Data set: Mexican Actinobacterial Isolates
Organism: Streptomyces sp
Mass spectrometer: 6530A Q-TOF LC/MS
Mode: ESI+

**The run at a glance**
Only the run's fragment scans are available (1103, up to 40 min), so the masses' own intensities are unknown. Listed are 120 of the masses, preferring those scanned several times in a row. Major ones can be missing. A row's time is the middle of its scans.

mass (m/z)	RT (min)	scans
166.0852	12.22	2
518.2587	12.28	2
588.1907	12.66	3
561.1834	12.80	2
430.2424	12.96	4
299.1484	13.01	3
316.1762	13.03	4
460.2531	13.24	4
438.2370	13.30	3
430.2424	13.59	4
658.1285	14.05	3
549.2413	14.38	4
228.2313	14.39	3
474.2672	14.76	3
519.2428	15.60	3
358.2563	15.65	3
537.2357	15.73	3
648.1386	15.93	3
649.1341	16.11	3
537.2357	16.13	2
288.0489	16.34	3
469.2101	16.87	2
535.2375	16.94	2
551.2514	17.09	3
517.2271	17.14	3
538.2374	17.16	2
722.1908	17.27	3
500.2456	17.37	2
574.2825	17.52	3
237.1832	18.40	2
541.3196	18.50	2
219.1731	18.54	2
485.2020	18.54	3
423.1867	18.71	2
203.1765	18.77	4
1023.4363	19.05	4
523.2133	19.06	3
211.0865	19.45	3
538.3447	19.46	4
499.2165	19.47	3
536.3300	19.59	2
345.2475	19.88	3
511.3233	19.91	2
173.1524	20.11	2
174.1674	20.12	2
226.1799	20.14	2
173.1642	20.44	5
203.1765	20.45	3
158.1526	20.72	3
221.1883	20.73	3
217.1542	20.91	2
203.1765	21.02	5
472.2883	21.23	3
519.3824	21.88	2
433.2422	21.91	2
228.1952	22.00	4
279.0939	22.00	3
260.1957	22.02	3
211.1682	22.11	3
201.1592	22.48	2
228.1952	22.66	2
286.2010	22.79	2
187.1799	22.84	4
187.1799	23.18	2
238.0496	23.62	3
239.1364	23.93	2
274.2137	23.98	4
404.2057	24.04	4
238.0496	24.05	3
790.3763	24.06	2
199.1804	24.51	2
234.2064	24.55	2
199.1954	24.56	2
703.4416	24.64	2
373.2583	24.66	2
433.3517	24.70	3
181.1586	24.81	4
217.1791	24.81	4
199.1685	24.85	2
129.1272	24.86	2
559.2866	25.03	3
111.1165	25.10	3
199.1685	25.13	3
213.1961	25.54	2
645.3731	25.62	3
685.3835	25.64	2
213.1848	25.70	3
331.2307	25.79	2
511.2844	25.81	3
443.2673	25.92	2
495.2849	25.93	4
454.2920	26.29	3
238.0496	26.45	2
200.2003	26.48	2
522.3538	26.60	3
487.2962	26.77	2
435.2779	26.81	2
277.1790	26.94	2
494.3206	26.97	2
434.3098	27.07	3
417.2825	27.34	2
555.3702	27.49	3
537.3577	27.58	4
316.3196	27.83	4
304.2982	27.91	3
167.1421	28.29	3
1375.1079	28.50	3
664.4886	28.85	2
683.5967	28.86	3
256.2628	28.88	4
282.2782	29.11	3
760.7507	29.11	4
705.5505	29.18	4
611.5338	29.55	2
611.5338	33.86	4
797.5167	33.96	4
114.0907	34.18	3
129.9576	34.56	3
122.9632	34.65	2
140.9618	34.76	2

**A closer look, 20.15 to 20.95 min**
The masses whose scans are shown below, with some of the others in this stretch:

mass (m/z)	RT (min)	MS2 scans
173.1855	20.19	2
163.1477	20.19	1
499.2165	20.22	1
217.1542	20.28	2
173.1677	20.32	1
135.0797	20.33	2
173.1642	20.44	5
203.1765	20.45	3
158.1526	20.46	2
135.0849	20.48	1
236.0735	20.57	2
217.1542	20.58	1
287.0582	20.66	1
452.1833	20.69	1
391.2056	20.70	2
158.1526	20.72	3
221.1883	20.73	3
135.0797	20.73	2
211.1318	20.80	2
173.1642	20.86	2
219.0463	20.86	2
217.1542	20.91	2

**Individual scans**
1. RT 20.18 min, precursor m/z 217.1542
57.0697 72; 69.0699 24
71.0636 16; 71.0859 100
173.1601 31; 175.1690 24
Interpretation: Ion formula probably C10H21N2O3+. This scan alone may not settle the call.
Fragment ions: 57.0697 = C4H9+ | 69.0699 = C5H9+ | 71.0859 = C5H11+

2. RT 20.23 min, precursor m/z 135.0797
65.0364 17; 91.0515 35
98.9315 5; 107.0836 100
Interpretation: C9H11O+; most likely C9H10O as [M+H]+. No structure assigned.
Structure candidates for C9H10O [M+H]+, most likely first: 2,4-Dimethylbenzaldehyde, Cc1ccc(C=O)c(C)c1 (0.23) | 3,4-Dimethylbenzaldehyde, Cc1ccc(C=O)cc1C (0.07) | 3,5-Dimethylbenzaldehyde, Cc1cc(C)cc(C=O)c1 (0.04) | not listed (0.66)
Fragment ions: 107.0836 = C8H11+ loss of CO

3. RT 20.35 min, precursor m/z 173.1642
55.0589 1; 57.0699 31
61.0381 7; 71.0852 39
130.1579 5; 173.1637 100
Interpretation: C9H21N2O+; most likely C9H20N2O as [M+H]+. No structure assigned.
Structure candidates for C9H20N2O [M+H]+, most likely first: octylurea, CCCCCCCCNC(N)=O (0.48) | not listed (0.52)
Fragment ions: 57.0699 = C4H9+ | 71.0852 = C5H11+ | 130.1579 = C8H20N+ loss of HNCO | 173.1637 = C9H21N2O+ (precursor)

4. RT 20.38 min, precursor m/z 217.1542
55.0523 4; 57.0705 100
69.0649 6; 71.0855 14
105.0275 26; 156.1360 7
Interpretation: Ion formula probably C10H21N2O3+.
Fragment ions: 55.0523 = C4H7+ | 57.0705 = C4H9+ | 71.0855 = C5H11+ | 105.0275 = C2H5N2O3+

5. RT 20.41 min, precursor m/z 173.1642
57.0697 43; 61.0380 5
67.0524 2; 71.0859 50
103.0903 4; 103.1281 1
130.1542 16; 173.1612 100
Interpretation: By mass alone: 71.0859 C5H11+, 57.0697 C4H9+. Formula: undetermined. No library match.

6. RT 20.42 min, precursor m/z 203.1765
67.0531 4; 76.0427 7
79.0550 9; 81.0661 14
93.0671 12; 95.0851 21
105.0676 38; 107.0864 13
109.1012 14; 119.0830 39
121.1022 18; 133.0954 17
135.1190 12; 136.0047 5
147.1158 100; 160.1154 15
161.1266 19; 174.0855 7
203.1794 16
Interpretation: Formula: undetermined. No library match.

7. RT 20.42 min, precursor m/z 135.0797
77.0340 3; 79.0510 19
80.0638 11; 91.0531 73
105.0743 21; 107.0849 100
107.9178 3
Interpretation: C9H11O+; most likely C9H10O as [M+H]+. No structure assigned. Class: Benzene and substituted derivatives.
Structure candidates for C9H10O [M+H]+, most likely first: 3,4-Dimethylbenzaldehyde, Cc1ccc(C=O)cc1C (0.10) | 2,4-Dimethylbenzaldehyde, Cc1ccc(C=O)c(C)c1 (0.10) | not listed (0.80)
Fragment ions: 91.0531 = C7H7+ loss of C2H4O | 107.0849 = C8H11+ loss of CO

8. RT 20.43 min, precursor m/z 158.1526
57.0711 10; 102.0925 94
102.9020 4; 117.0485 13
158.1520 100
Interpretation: Ion formula probably C9H20NO+.
Structure candidates for C9H19NO [M+H]+, most likely first: N,N-dibutylformamide, CCCCN(C=O)CCCC (0.29) | not listed (0.71)
Fragment ions: 57.0711 = C4H9+ | 102.0925 = C5H12NO+ loss of C4H8 | 158.1520 = C9H20NO+ (precursor)

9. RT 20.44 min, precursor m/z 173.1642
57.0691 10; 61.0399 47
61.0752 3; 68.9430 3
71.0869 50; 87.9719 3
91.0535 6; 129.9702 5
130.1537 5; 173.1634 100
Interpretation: C9H21N2O+; most likely C9H20N2O as [M+H]+. No structure assigned.
Structure candidates for C9H20N2O [M+H]+, most likely first: octylurea, CCCCCCCCNC(N)=O (0.15) | 2-ethylhexylurea, CCCCC(CC)CNC(N)=O (0.04) | not listed (0.81)
Fragment ions: 57.0691 = C4H9+ | 61.0752 = C2H9N2+ | 71.0869 = C5H11+ | 91.0535 = C7H7+ | 173.1634 = C9H21N2O+ (precursor)

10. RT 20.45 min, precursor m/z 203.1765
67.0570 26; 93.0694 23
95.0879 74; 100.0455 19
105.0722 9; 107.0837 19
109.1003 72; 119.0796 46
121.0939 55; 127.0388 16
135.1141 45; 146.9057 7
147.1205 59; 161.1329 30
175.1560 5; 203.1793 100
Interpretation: Mass differences fit C5H8 to 135.1141. Formula: undetermined. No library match.

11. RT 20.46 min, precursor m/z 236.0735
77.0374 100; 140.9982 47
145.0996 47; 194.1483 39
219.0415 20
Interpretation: Ion formula probably C12H14NO2S+. Class: Benzene and substituted derivatives.
Fragment ions: 77.0374 = C6H5+ | 145.0996 = C11H13+ loss of CHNO2S

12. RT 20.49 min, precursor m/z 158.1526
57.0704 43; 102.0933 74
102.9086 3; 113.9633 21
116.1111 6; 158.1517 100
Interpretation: Ion formula probably C9H20NO+. This scan alone may not settle the call.

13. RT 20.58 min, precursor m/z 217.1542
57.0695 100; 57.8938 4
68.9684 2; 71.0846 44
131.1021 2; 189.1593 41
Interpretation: Mass differences fit CO to 189.1593. Formula candidates: C10H21N2O3+ 0.55. Under C10H21N2O3+: fragment formulas: 189.1593 C9H21N2O2+, 71.0846 C5H11+, 57.0695 C4H9+. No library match.

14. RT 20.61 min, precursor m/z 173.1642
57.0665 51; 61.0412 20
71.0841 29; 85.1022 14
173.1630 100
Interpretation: Ion formula probably C9H21N2O+.
Structure candidates for C9H20N2O [M+H]+, most likely first: N,N'-Dibutylurea, CCCCNC(=O)NCCCC (0.16) | octylurea, CCCCCCCCNC(N)=O (0.05) | not listed (0.79)
Fragment ions: 71.0841 = C5H11+ | 85.1022 = C6H13+ loss of C3H8N2O | 173.1630 = C9H21N2O+ (precursor)

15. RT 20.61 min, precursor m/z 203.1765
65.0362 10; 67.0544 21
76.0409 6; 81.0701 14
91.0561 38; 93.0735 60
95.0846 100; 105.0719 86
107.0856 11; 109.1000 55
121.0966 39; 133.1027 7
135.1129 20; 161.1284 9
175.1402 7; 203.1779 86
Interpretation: Mass differences fit C5H8 to 135.1129. By mass alone: 76.0409 C2H6NO2+. Formula: undetermined. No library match.

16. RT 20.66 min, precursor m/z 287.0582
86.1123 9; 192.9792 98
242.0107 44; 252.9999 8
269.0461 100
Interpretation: Mass differences fit H2O to 269.0461. Formula candidates: C15H12ClN2O2+ 0.88. If right, neutral C15H11ClN2O2, [M+H]+. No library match.

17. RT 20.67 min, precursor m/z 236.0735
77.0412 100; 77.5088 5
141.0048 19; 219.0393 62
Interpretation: Ion formula probably C12H14NO2S+.
Fragment ions: 77.0412 = C3H9S+

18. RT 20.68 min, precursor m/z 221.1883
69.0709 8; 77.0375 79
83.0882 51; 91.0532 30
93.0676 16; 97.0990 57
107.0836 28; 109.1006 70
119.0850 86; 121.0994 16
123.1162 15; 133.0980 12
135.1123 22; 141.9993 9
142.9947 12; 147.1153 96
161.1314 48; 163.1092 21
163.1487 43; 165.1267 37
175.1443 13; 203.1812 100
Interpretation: The ion is C15H25O+.
Fragment ions: 69.0709 = C5H9+ | 77.0375 = C6H5+ | 91.0532 = C7H7+ | 107.0836 = C8H11+ | 109.1006 = C8H13+ | 119.0850 = C9H11+ | 121.0994 = C9H13+ | 123.1162 = C9H15+ loss of C6H10O | 147.1153 = C11H15+ loss of C4H10O | 161.1314 = C12H17+ loss of C3H8O | 163.1487 = C12H19+ loss of C3H6O | 165.1267 = C11H17O+ loss of C4H8 | 203.1812 = C15H23+ loss of H2O

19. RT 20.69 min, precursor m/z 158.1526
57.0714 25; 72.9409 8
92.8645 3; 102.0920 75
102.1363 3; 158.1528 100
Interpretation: C9H20NO+; most likely C9H19NO as [M+H]+. No structure assigned.
Fragment ions: 57.0714 = C4H9+ | 102.0920 = C5H12NO+ loss of C4H8 | 158.1528 = C9H20NO+ (precursor)

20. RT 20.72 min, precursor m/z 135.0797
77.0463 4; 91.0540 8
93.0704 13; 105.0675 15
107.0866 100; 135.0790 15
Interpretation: C9H11O+; most likely C9H10O as [M+H]+. No structure assigned. Class: Benzene and substituted derivatives.
Structure candidates for C9H10O [M+H]+, most likely first: 3,4-Dimethylbenzaldehyde, Cc1ccc(C=O)cc1C (0.15) | 2,4-Dimethylbenzaldehyde, Cc1ccc(C=O)c(C)c1 (0.07) | 3,5-Dimethylbenzaldehyde, Cc1cc(C)cc(C=O)c1 (0.04) | not listed (0.74)
Fragment ions: 91.0540 = C7H7+ loss of C2H4O | 93.0704 = C7H9+ loss of C2H2O | 107.0866 = C8H11+ loss of CO | 135.0790 = C9H11O+ (precursor)

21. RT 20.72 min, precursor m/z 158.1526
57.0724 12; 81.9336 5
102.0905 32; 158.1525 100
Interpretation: Ion formula probably C9H20NO+.
Structure candidates for C9H19NO [M+H]+, most likely first: N-tert-butyl-2,2-dimethylpropanamide, CC(C)(C)NC(=O)C(C)(C)C (0.16) | not listed (0.84)
Fragment ions: 102.0905 = C5H12NO+ loss of C4H8 | 158.1525 = C9H20NO+ (precursor)

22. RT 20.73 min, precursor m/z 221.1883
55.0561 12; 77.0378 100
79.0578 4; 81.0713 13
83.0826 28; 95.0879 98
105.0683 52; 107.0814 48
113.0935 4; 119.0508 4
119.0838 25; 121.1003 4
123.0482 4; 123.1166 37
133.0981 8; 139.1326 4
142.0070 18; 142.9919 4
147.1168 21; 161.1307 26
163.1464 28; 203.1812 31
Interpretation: The ion is C15H25O+.
Fragment ions: 77.0378 = C6H5+ | 81.0713 = C6H9+ | 105.0683 = C8H9+ | 119.0838 = C9H11+ | 123.1166 = C9H15+ loss of C6H10O | 147.1168 = C11H15+ loss of C4H10O | 161.1307 = C12H17+ loss of C3H8O | 163.1464 = C12H19+ loss of C3H6O | 203.1812 = C15H23+ loss of H2O

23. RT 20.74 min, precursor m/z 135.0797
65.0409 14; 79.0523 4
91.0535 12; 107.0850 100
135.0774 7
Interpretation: C9H11O+; most likely C9H10O as [M+H]+. No structure assigned.
Structure candidates for C9H10O [M+H]+, most likely first: 2,4-Dimethylbenzaldehyde, Cc1ccc(C=O)c(C)c1 (0.23) | 3,4-Dimethylbenzaldehyde, Cc1ccc(C=O)cc1C (0.07) | 3,5-Dimethylbenzaldehyde, Cc1cc(C)cc(C=O)c1 (0.04) | not listed (0.66)
Fragment ions: 79.0523 = C6H7+ loss of C3H4O | 91.0535 = C7H7+ loss of C2H4O | 107.0850 = C8H11+ loss of CO

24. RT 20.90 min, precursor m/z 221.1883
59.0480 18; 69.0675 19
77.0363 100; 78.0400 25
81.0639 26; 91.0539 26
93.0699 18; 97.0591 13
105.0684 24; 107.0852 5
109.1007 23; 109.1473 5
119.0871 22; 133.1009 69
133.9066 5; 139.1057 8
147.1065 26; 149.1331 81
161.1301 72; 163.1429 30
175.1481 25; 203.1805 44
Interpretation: Ion formula probably C15H25O+.
Fragment ions: 59.0480 = C3H7O+ | 91.0539 = C7H7+ | 93.0699 = C7H9+ | 105.0684 = C8H9+ | 107.0852 = C8H11+ | 109.1007 = C8H13+ | 119.0871 = C9H11+ | 133.1009 = C10H13+ loss of C5H12O | 149.1331 = C11H17+ loss of C4H8O | 175.1481 = C13H19+ loss of C2H6O | 203.1805 = C15H23+ loss of H2O

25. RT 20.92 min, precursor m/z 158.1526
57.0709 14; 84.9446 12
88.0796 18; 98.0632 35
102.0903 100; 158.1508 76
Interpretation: Mass differences fit C4H8 to 102.0903. Formula: undetermined. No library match.

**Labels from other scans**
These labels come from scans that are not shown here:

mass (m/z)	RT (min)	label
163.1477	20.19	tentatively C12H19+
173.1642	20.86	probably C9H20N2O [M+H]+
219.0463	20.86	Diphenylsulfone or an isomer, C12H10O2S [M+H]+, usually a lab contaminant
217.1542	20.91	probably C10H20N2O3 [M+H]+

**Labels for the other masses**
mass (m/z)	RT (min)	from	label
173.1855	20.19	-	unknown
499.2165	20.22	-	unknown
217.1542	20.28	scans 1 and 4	tentatively C10H21N2O3+
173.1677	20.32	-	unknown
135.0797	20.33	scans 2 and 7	probably C9H10O [M+H]+
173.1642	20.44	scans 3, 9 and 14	probably C9H20N2O [M+H]+
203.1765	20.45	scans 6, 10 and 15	unknown
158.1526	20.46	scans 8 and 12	tentatively C9H20NO+
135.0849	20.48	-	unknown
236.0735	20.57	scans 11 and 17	tentatively C12H14NO2S+
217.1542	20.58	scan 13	unknown
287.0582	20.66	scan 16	unknown
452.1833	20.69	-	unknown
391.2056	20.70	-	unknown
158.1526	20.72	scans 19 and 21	probably C9H19NO [M+H]+
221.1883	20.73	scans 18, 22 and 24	C15H25O+
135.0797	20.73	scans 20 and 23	probably C9H10O [M+H]+
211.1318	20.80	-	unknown